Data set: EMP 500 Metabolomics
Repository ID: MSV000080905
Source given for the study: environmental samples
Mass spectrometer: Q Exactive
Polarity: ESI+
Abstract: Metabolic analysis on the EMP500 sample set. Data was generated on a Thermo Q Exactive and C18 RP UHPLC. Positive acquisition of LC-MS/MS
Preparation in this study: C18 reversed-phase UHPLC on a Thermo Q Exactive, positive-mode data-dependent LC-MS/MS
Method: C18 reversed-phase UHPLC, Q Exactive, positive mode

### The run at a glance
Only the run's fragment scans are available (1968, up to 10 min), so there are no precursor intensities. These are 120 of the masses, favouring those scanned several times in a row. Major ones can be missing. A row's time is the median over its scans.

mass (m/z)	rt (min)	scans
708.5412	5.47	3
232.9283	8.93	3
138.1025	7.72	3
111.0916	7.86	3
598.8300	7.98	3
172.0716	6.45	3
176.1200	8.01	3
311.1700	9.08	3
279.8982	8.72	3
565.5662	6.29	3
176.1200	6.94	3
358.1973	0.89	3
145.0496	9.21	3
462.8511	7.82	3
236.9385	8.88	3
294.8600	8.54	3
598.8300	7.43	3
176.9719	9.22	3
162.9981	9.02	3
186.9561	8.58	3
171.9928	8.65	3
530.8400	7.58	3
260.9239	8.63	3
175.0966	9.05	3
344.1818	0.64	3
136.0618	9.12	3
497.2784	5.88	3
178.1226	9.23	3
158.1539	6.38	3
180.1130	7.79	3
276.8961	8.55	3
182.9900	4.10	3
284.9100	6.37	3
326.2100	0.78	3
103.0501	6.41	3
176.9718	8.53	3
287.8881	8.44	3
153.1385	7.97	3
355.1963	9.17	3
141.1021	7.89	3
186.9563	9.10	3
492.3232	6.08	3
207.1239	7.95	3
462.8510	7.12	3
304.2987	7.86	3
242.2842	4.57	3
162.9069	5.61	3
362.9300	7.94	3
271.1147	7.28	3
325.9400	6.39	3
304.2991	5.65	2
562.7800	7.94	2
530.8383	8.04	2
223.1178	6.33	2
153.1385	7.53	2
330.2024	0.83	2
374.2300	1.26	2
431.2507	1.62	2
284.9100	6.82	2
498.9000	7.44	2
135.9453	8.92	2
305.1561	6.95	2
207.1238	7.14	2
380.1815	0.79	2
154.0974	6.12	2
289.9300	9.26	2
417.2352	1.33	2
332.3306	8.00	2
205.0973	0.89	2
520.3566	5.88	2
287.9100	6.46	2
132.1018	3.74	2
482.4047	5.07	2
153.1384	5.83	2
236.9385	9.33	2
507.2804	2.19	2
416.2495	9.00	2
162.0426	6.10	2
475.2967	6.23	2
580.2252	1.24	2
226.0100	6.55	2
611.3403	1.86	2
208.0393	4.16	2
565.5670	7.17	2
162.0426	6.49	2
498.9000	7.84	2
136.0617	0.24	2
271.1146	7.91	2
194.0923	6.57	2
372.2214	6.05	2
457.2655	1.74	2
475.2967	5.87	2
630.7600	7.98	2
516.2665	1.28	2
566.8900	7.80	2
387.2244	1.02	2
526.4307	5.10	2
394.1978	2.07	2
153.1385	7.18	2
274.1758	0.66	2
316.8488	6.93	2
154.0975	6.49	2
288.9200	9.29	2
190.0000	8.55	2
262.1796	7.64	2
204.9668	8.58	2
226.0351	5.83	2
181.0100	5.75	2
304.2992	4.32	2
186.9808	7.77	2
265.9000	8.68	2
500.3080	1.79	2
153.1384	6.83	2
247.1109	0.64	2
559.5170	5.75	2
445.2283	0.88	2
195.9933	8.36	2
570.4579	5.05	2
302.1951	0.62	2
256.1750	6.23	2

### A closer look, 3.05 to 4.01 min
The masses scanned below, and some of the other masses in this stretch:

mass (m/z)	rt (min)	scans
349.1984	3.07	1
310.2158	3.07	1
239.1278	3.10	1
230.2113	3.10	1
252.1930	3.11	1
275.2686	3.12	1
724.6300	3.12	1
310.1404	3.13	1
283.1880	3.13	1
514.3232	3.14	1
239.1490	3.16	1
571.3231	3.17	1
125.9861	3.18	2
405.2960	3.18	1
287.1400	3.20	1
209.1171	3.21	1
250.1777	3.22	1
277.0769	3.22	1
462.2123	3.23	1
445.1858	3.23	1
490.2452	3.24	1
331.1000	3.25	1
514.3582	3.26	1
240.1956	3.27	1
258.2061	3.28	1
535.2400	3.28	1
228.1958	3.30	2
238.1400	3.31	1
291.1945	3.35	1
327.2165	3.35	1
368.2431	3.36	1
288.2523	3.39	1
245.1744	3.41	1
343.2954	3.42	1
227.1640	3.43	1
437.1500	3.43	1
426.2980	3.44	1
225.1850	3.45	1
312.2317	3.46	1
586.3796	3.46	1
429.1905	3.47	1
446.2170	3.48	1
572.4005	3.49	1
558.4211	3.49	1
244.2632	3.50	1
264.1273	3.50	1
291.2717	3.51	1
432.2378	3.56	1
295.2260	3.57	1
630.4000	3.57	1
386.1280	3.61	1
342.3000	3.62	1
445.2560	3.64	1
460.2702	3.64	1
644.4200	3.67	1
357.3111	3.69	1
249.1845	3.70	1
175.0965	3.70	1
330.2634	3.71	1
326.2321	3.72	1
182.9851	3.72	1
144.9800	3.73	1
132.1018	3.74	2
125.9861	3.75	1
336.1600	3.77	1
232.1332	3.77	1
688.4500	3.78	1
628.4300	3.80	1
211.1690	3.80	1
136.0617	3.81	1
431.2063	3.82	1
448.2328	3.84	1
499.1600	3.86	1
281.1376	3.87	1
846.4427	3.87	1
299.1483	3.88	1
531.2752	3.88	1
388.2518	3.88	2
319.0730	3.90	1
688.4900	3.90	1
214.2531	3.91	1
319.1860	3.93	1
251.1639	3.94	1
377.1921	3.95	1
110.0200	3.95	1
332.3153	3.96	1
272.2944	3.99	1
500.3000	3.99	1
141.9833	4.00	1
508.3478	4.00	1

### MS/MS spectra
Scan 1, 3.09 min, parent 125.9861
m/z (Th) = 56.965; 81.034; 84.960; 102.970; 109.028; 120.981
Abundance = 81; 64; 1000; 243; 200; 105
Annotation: Likely calcium adduct ion: CaC3H4NO2+.

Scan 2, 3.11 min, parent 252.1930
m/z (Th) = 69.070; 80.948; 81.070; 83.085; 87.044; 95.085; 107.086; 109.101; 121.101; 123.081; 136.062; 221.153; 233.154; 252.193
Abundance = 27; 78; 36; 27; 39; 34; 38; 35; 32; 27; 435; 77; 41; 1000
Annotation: The ion is C13H27NNaO2+. Another ion of the same compound would help confirm this.

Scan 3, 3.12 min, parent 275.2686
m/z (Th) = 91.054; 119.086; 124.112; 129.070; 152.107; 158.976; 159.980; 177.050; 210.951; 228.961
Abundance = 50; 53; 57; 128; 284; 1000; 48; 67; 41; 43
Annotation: Formula: undetermined. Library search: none.

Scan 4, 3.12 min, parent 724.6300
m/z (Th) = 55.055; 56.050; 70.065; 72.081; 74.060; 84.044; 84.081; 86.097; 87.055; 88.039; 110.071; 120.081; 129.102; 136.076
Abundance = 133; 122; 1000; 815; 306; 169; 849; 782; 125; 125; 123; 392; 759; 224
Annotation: Small ions: 136.076 C8H10NO+, 120.081 C8H10N+, 88.039 C3H6NO2+, 87.055 C3H7N2O+, 86.097 C5H12N+, 84.081 C5H10N+, 84.044 C4H6NO+, 74.060 C3H8NO+, 72.081 C4H10N+, 70.065 C4H8N+, 56.050 C3H6N+, 55.055 C4H7+. Formula: undetermined. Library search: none.

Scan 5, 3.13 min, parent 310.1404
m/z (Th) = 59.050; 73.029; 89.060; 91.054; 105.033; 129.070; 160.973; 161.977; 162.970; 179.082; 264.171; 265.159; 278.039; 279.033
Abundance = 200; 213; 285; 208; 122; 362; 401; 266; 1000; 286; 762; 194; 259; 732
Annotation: Small ions: 129.070 C10H9+, 91.054 C7H7+, 89.060 C4H9O2+, 73.029 C3H5O2+, 59.050 C3H7O+. Formula: undetermined. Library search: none.

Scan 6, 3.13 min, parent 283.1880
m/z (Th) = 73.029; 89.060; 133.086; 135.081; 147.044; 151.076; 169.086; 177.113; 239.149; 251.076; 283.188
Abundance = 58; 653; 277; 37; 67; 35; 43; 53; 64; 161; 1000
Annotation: Best ion formula, uncertain: C14H28NaO4+. This scan alone may not settle the call.
Assigned peaks: 283.188 C14H28NaO4+ (precursor) | 135.081 C9H11O+ | 73.029 C3H5O2+

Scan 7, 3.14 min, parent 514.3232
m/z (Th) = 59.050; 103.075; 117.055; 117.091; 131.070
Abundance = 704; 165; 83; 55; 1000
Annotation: C23H48NO11+; most likely C23H44O11 as [M+NH4]+. No structure assigned.
Assigned peaks: 131.070 C6H11O3+ | 117.091 C6H13O2+ | 117.055 C5H9O3+ | 103.075 C5H11O2+ | 59.050 C3H7O+

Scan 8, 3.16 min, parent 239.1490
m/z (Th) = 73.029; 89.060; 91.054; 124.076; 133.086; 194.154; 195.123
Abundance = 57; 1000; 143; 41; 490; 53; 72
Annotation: Likely pentaethylene glycol, OCCOCCOCCOCCOCCO (C10H22O6, [M+H]+). Class: Organooxygen compounds.
Possible structures for C10H22O6 [M+H]+ (probability): 77% pentaethylene glycol, OCCOCCOCCOCCOCCO | 23% something else
Assigned peaks: 195.123 C8H19O5+ | 133.086 C6H13O3+ from *CCOCCOCCO | 91.054 C7H7+ | 89.060 C4H9O2+ from *CCOCCO | 73.029 C3H5O2+

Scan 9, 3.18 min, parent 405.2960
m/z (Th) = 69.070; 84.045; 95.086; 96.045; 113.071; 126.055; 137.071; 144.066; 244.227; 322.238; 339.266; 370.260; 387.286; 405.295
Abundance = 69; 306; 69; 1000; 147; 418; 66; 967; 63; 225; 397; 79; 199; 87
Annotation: C20H41N2O6+; most likely C20H40N2O6 as [M+H]+. No structure assigned.
Assigned peaks: 405.295 C20H41N2O6+ (precursor) | 387.286 C20H39N2O5+ | 370.260 C20H36NO5+ | 339.266 C19H35N2O3+ | 322.238 C19H32NO3+ | 244.227 C14H30NO2+ | 144.066 C6H10NO3+ | 137.071 C7H9N2O+ | 126.055 C6H8NO2+ | 113.071 C5H9N2O+ | 96.045 C5H6NO+ | 95.086 C7H11+ | 84.045 C4H6NO+ | 69.070 C5H9+

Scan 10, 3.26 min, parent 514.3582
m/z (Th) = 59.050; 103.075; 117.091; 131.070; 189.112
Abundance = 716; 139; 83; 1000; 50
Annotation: C24H52NO10+; most likely C24H48O10 as [M+NH4]+. No structure assigned.
Possible structures for C24H48O10 [M+NH4]+ (probability): 16% CC(O)COC(C)COC(C)COC(C)COC(C)COC(C)COC(C)COC(C)C(=O)O (in silico) | 8% CC(O)COC(C)COC(C)COC(C)C(=O)OC(C)COC(C)COC(C)COC(C)CO | 4% CC(O)COC(C)COC(C)COC(C)COC(C)COC(C)COC(C)COCCC(=O)O | 72% something else
Assigned peaks: 189.112 C9H17O4+ | 131.070 C6H11O3+ | 117.091 C6H13O2+ | 103.075 C5H11O2+ | 59.050 C3H7O+

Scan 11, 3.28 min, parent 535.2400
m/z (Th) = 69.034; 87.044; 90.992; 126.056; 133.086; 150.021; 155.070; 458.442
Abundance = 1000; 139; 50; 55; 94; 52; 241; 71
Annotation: Likely CC(O)CC(=O)OC(C)CC(=O)OC(C)CC(=O)OC(C)CC(=O)OC(C)CC(=O)OC(C)CC(=O)O (C24H38O13, [M+H]+).
Possible structures for C24H38O13 [M+H]+ (probability): 73% CC(O)CC(=O)OC(C)CC(=O)OC(C)CC(=O)OC(C)CC(=O)OC(C)CC(=O)OC(C)CC(=O)O | 27% something else
Assigned peaks: 155.070 C8H11O3+ | 133.086 C6H13O3+ from *C(C)OC(=O)CC(C)O | 87.044 C4H7O2+ | 69.034 C4H5O+

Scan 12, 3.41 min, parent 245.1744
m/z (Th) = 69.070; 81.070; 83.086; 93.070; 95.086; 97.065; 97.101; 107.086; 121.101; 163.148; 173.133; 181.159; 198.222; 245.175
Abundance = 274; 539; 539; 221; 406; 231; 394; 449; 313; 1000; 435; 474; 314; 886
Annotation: [M+H]+ of Brassylic acid (C13H24O4); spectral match. O=C(O)CCCCCCCCCCCC(=O)O Branching and double-bond position are not determined by this spectrum. Compound class: Fatty Acyls.
Assigned peaks: 245.175 C13H25O4+ (precursor) | 181.159 C12H21O+ | 173.133 C13H17+ | 163.148 C12H19+ | 121.101 C9H13+ | 107.086 C8H11+ | 97.101 C7H13+ | 97.065 C6H9O+ | 95.086 C7H11+ | 93.070 C7H9+ | 83.086 C6H11+ | 81.070 C6H9+ | 69.070 C5H9+

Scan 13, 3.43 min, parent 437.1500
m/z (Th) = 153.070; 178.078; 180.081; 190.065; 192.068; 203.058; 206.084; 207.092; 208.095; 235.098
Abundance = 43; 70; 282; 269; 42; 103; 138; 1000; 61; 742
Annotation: Level 2: Losartan carboxylic acid | C22H21ClN6O2 | [M+H]+ | CCCCc1nc(Cl)c(C(=O)O)n1Cc1ccc(-c2ccccc2-c2nn[nH]n2)cc1 Isomers are not excluded. (Benzenoids > Benzene and substituted derivatives).
Assigned peaks: 235.098 C14H11N4+ from *Cc1ccc(-c2ccccc2-c2nn[nH]n2)cc1 | 207.092 C14H11N2+ | 206.084 C14H10N2+• | 203.058 C8H12ClN2O2+ from *n1c(CCCC)nc(Cl)c1C(=O)O | 190.065 C14H8N+ | 180.081 C13H10N+ | 153.070 C12H9+

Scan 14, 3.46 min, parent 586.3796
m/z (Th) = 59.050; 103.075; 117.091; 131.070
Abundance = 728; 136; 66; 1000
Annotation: C27H56NO12+; most likely C27H52O12 as [M+NH4]+. No structure assigned.
Assigned peaks: 131.070 C6H11O3+ | 117.091 C6H13O2+ | 103.075 C5H11O2+ | 59.050 C3H7O+

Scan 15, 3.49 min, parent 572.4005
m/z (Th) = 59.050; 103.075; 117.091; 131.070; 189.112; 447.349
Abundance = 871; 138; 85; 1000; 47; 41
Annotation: C27H58NO11+; most likely C27H54O11 as [M+NH4]+. No structure assigned.
Possible structures for C27H54O11 [M+NH4]+ (probability): 10% CC(O)COC(C)COC(C)COC(C)COC(C)COC(C)COC(C)COC(C)COC(C)C(=O)O (in silico) | 8% CC(O)COC(C)COC(C)COC(C)C(=O)OC(C)COC(C)COC(C)COC(C)COC(C)CO | 7% CC(O)COC(C)COC(C)COC(C)COC(C)COC(C)COC(C)COC(C)COCCC(=O)O | 75% something else
Assigned peaks: 189.112 C9H17O4+ | 131.070 C6H11O3+ | 117.091 C6H13O2+ | 103.075 C5H11O2+ | 59.050 C3H7O+

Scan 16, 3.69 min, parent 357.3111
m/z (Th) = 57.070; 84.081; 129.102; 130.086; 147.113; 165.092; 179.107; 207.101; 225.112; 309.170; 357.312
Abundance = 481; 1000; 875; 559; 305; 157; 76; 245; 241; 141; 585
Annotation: Best ion formula, uncertain: C20H41N2O3+. The call may need more than this one scan.
Possible structures for C20H40N2O3 [M+H]+ (probability): 15% carboxymethyl-dimethyl-[3-(tridecanoylamino)propyl]azanium, CCCCCCCCCCCCC(=O)NCCC[N+](C)(C)CC(=O)[O-] | 10% 2,5-diaminopentanoic acid pentadecanoic acid, CCCCCCCCCCCCCCC(=O)NC(CCCN)C(=O)O | 75% something else
Assigned peaks: 357.312 C20H41N2O3+ (precursor) | 179.107 C11H15O2+ | 165.092 C10H13O2+ | 147.113 C6H15N2O2+ | 130.086 C6H12NO2+ | 129.102 C6H13N2O+ | 84.081 C5H10N+ | 57.070 C4H9+

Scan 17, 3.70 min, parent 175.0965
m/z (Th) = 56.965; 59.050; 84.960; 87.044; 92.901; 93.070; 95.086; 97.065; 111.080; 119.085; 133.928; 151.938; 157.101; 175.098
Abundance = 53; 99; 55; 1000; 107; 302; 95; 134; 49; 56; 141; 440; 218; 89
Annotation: The ion is C8H15O4+. This scan alone may not settle the call.
Possible structures for C8H14O4 [M+H]+ (probability): 28% Fructone, CCOC(=O)CC1(C)OCCO1 | 11% propyl 1,4-dioxane-2-carboxylate, CCCOC(=O)C1COCCO1 | 3% propan-2-yl 1,4-dioxane-2-carboxylate, CC(C)OC(=O)C1COCCO1 | 58% something else
Assigned peaks: 175.098 C8H15O4+ (precursor) | 111.080 C7H11O+ | 97.065 C6H9O+ | 95.086 C7H11+ | 93.070 C7H9+ | 87.044 C4H7O2+ | 59.050 C3H7O+

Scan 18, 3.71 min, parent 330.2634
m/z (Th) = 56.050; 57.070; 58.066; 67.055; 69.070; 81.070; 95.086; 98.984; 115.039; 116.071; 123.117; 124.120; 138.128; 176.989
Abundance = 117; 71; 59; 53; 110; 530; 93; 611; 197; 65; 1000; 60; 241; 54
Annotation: Best ion formula, uncertain: C18H36NO4+.
Assigned peaks: 123.117 C9H15+ | 115.039 C5H7O3+ | 95.086 C7H11+ | 81.070 C6H9+ | 69.070 C5H9+ | 67.055 C5H7+ | 57.070 C4H9+

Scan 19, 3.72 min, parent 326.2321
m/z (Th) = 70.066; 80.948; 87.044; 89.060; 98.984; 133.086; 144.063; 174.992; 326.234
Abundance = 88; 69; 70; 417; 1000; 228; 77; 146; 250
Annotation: Best ion formula, uncertain: C18H32NO4+. Much of the strong signal is not assigned to this ion.

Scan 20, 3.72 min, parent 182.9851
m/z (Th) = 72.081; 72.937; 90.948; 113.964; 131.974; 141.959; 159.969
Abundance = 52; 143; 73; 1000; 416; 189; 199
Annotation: Reads as inorganic or metal-containing ion.

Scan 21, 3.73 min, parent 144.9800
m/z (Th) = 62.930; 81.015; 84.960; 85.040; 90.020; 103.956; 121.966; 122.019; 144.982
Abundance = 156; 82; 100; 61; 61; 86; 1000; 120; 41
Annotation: Losses from the precursor: C2H4O2 to 84.960. Formula: undetermined. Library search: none.

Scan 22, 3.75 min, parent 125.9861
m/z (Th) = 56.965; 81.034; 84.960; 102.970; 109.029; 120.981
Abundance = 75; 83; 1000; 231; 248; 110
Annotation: Likely calcium adduct ion: CaC3H4NO2+.

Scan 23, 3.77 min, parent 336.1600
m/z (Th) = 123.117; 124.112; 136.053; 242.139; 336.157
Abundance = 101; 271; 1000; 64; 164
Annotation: Small ions: 124.112 C8H14N+, 123.117 C9H15+. Formula: undetermined. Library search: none.

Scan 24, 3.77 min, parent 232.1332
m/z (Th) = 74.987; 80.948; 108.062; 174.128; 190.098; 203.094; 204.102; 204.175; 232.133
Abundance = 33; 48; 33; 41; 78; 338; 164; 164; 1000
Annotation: [M+H]+ of C14H17NO2; best candidate, uncertain: 7-Diethylamino-4-methylcoumarin, CCN(CC)c1ccc2c(C)cc(=O)oc2c1. Class: Coumarins and derivatives.
Possible structures for C14H17NO2 [M+H]+ (probability): 66% 7-Diethylamino-4-methylcoumarin, CCN(CC)c1ccc2c(C)cc(=O)oc2c1 | 8% 4-ethoxy-1,2,3-trimethylcyclohepta[c]pyrrol-8-one, CCOc1cccc(=O)c2c(C)n(C)c(C)c12 | 26% something else
Assigned peaks: 232.133 C14H18NO2+ (precursor) | 204.102 C12H14NO2+ | 203.094 C12H13NO2+• | 174.128 C12H16N+

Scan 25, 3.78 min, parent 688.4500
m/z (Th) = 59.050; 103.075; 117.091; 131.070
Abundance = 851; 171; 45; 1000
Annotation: C32H66NO14+; most likely C32H62O14 as [M+NH4]+. No structure assigned. Class: Carboxylic acids and derivatives.
Assigned peaks: 131.070 C6H11O3+ | 117.091 C6H13O2+ | 103.075 C5H11O2+ | 59.050 C3H7O+

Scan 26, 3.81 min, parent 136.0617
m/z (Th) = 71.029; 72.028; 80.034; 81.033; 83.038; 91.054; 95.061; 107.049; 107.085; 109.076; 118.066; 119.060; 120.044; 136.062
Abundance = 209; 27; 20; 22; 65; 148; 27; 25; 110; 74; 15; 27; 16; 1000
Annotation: Best ion formula, uncertain: C5H6N5+. This scan alone may not settle the call.

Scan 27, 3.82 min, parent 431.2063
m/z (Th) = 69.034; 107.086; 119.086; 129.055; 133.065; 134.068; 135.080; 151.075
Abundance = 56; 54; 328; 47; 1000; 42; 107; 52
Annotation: Best ion formula, uncertain: C24H31O7+.
Assigned peaks: 151.075 C9H11O2+ | 135.080 C9H11O+ | 133.065 C9H9O+ | 129.055 C6H9O3+ | 119.086 C9H11+ | 107.086 C8H11+ | 69.034 C4H5O+

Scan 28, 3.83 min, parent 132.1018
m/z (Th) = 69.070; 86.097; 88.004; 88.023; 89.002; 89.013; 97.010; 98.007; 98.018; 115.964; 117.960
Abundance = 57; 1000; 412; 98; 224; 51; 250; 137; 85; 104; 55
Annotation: C6H14NO2+; most likely C6H13NO2 as [M+H]+. No structure assigned. Much of the strong signal is not assigned to this ion.

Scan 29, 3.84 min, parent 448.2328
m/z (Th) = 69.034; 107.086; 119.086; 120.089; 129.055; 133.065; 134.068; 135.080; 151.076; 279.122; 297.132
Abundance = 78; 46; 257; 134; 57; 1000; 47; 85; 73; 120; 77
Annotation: C24H34NO7+; most likely C24H30O7 as [M+NH4]+. No structure assigned.
Assigned peaks: 297.132 C15H21O6+ | 279.122 C15H19O5+ | 151.076 C9H11O2+ | 135.080 C9H11O+ | 133.065 C9H9O+ | 129.055 C6H9O3+ | 119.086 C9H11+ | 107.086 C8H11+ | 69.034 C4H5O+

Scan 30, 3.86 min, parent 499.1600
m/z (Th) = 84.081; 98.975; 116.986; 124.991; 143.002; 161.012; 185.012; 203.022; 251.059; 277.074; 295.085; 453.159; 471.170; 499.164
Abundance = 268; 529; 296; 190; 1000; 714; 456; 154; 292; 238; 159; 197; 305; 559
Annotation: Small ions: 84.081 C5H10N+. Formula: undetermined. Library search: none.

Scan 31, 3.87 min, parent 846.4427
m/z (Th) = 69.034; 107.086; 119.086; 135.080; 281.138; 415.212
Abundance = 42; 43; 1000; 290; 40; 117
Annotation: Best ion formula, uncertain: C48H64NO12+. Another ion of the same compound would help confirm this.
Assigned peaks: 415.212 C24H31O6+ | 281.138 C15H21O5+ | 135.080 C9H11O+ | 119.086 C9H11+ | 107.086 C8H11+ | 69.034 C4H5O+

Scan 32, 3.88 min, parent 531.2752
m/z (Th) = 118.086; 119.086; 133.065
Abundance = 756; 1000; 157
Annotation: Small ions: 119.086 C9H11+, 118.086 C5H12NO2+. Formula: undetermined. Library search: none.

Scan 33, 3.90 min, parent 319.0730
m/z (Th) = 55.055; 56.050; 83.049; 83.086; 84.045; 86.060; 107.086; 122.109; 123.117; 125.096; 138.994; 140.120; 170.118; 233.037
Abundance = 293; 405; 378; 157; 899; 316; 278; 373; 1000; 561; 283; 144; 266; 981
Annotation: The ion is C17H16ClO4+.

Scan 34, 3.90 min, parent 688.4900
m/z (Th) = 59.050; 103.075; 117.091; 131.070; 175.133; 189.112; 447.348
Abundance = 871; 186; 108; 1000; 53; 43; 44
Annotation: Tentative formulas, best first: C37H71NO8P+ 0.72. If right, neutral C37H70NO8P, [M+H]+. Under C37H71NO8P+: assigned product ions: 447.348 C28H47O4+, 189.112 C9H17O4+, 175.133 C9H19O3+, 131.070 C6H11O3+, 117.091 C6H13O2+, 103.075 C5H11O2+, 59.050 C3H7O+. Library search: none.

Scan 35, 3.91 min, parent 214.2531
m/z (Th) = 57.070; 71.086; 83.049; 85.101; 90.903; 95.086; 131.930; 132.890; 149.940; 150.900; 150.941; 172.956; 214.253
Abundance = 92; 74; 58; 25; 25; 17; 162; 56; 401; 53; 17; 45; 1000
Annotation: Best ion formula, uncertain: C14H32N+.

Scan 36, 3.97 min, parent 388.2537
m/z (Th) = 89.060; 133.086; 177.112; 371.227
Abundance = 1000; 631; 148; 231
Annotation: Likely Octaethylene glycol, OCCOCCOCCOCCOCCOCCOCCOCCO (C16H34O9, [M+NH4]+). Class: Organooxygen compounds.
Possible structures for C16H34O9 [M+NH4]+ (probability): 89% Octaethylene glycol, OCCOCCOCCOCCOCCOCCOCCOCCO | 11% something else
Assigned peaks: 371.227 C16H35O9+ | 177.112 C8H17O4+ from *CCOCCOCCOCCO | 133.086 C6H13O3+ from *CCOCCOCCO | 89.060 C4H9O2+ from *CCOCCO

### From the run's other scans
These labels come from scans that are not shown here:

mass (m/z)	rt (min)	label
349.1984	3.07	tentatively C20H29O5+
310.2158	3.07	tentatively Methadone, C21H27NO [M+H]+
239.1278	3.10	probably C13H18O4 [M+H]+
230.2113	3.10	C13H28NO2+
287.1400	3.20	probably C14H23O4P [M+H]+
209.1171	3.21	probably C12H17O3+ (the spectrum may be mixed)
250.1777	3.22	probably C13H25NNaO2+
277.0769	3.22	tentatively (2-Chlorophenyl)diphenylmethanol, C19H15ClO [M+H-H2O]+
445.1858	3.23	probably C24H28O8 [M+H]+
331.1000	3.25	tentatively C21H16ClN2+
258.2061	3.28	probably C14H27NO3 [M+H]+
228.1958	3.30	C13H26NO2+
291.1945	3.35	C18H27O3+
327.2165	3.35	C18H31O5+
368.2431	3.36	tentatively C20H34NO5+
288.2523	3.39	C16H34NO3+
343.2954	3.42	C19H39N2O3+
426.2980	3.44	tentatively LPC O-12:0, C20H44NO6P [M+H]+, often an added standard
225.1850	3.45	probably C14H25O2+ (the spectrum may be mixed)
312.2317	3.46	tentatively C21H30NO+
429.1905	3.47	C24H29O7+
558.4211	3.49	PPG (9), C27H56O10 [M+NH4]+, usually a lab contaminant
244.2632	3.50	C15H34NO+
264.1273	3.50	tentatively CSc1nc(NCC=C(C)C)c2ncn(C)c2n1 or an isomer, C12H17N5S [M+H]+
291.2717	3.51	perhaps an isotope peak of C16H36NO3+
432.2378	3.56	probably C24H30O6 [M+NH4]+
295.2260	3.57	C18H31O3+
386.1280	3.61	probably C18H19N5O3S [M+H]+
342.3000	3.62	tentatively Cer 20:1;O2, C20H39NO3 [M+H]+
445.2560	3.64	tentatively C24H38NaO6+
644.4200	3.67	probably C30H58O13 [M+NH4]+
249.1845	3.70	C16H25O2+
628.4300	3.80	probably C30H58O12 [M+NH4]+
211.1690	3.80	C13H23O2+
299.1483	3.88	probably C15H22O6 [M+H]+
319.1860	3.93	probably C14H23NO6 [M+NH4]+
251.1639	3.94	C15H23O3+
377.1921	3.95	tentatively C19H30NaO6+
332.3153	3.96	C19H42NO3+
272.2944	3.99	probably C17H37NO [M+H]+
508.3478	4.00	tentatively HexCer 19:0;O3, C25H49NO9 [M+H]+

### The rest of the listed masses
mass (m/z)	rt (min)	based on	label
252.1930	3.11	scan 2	probably C13H27NNaO2+
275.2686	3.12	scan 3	unlabelled
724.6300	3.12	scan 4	unlabelled
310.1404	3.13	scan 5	unlabelled
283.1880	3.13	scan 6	tentatively C14H28NaO4+
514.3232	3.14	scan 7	probably C23H44O11 [M+NH4]+
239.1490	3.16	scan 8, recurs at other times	likely pentaethylene glycol, C10H22O6 [M+H]+, usually a lab contaminant (perhaps background, or a peak's tail)
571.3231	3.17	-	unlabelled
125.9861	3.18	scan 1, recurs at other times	probably a calcium adduct ion (perhaps background, or a peak's tail)
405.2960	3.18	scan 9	probably C20H40N2O6 [M+H]+
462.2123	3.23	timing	probably [M+NH4]+ of the molecule that gives 445.1858 (C24H28O8)
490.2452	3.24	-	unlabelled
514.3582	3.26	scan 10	probably C24H48O10 [M+NH4]+
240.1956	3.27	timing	probably [M+H-H2O]+ of the molecule that gives 258.2061 (C14H27NO3)
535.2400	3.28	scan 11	likely CC(O)CC(=O)OC(C)CC(=O)OC(C)CC(=O)OC(C)CC(=O)OC(C)CC(=O)OC(C)CC(=O)O, C24H38O13 [M+H]+, usually a lab contaminant
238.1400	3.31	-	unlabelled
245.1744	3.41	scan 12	putatively Brassylic acid or an isomer, C13H24O4 [M+H]+, usually a lab contaminant
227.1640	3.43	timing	probably [M+H-H2O]+ of the molecule that gives 245.1744 (putatively Brassylic acid or an isomer), usually a lab contaminant
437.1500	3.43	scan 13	putatively Losartan carboxylic acid, C22H21ClN6O2 [M+H]+
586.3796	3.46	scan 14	probably C27H52O12 [M+NH4]+
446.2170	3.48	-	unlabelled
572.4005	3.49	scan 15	probably C27H54O11 [M+NH4]+
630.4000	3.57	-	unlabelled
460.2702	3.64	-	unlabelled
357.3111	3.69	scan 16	tentatively C20H41N2O3+
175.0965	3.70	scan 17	probably C8H15O4+
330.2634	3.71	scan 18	tentatively C18H36NO4+
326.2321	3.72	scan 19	tentatively C18H32NO4+ (the spectrum may be mixed)
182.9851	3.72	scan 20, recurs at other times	probably an inorganic or metal-containing ion (perhaps background, or a peak's tail)
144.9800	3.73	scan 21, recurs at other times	unlabelled (perhaps background, or a peak's tail)
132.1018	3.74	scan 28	probably C6H13NO2 [M+H]+ (the spectrum may be mixed)
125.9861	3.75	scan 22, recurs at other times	probably a calcium adduct ion (perhaps background, or a peak's tail)
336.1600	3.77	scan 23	unlabelled
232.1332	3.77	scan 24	tentatively 7-Diethylamino-4-methylcoumarin, C14H17NO2 [M+H]+, usually a lab contaminant
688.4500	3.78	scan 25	probably C32H62O14 [M+NH4]+
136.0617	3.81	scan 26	tentatively C5H6N5+
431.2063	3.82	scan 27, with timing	probably [M+H]+ of the molecule that gives 448.2328 (C24H30O7)
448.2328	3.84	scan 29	probably C24H30O7 [M+NH4]+
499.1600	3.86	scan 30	unlabelled
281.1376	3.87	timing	probably [M+H-H2O]+ of the molecule that gives 299.1483 (C15H22O6)
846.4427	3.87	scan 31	tentatively C48H64NO12+
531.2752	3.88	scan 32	unlabelled
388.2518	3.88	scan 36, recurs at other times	likely Octaethylene glycol, C16H34O9 [M+NH4]+, usually a lab contaminant (perhaps background, or a peak's tail)
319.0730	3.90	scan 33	probably C17H16ClO4+
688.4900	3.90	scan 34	unlabelled
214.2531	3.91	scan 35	tentatively C14H32N+
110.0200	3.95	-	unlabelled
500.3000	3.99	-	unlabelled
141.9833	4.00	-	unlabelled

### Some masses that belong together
- At 3.23 min, 2 masses probably come from one molecule, C24H28O8: 445.1858 [M+H]+ and 462.2123 [M+NH4]+.
- At 3.28 min, 2 masses probably come from one molecule, C14H27NO3: 258.2061 [M+H]+ and 240.1956 [M+H-H2O]+.
- At 3.41 min, 2 masses probably come from one molecule, putatively Brassylic acid or an isomer (C13H24O4), usually a lab contaminant: 245.1744 [M+H]+ and 227.1640 [M+H-H2O]+.
- At 3.84 min, 2 masses probably come from one molecule, C24H30O7: 448.2328 [M+NH4]+ and 431.2063 [M+H]+.
- At 3.88 min, 2 masses probably come from one molecule, C15H22O6: 299.1483 [M+H]+ and 281.1376 [M+H-H2O]+.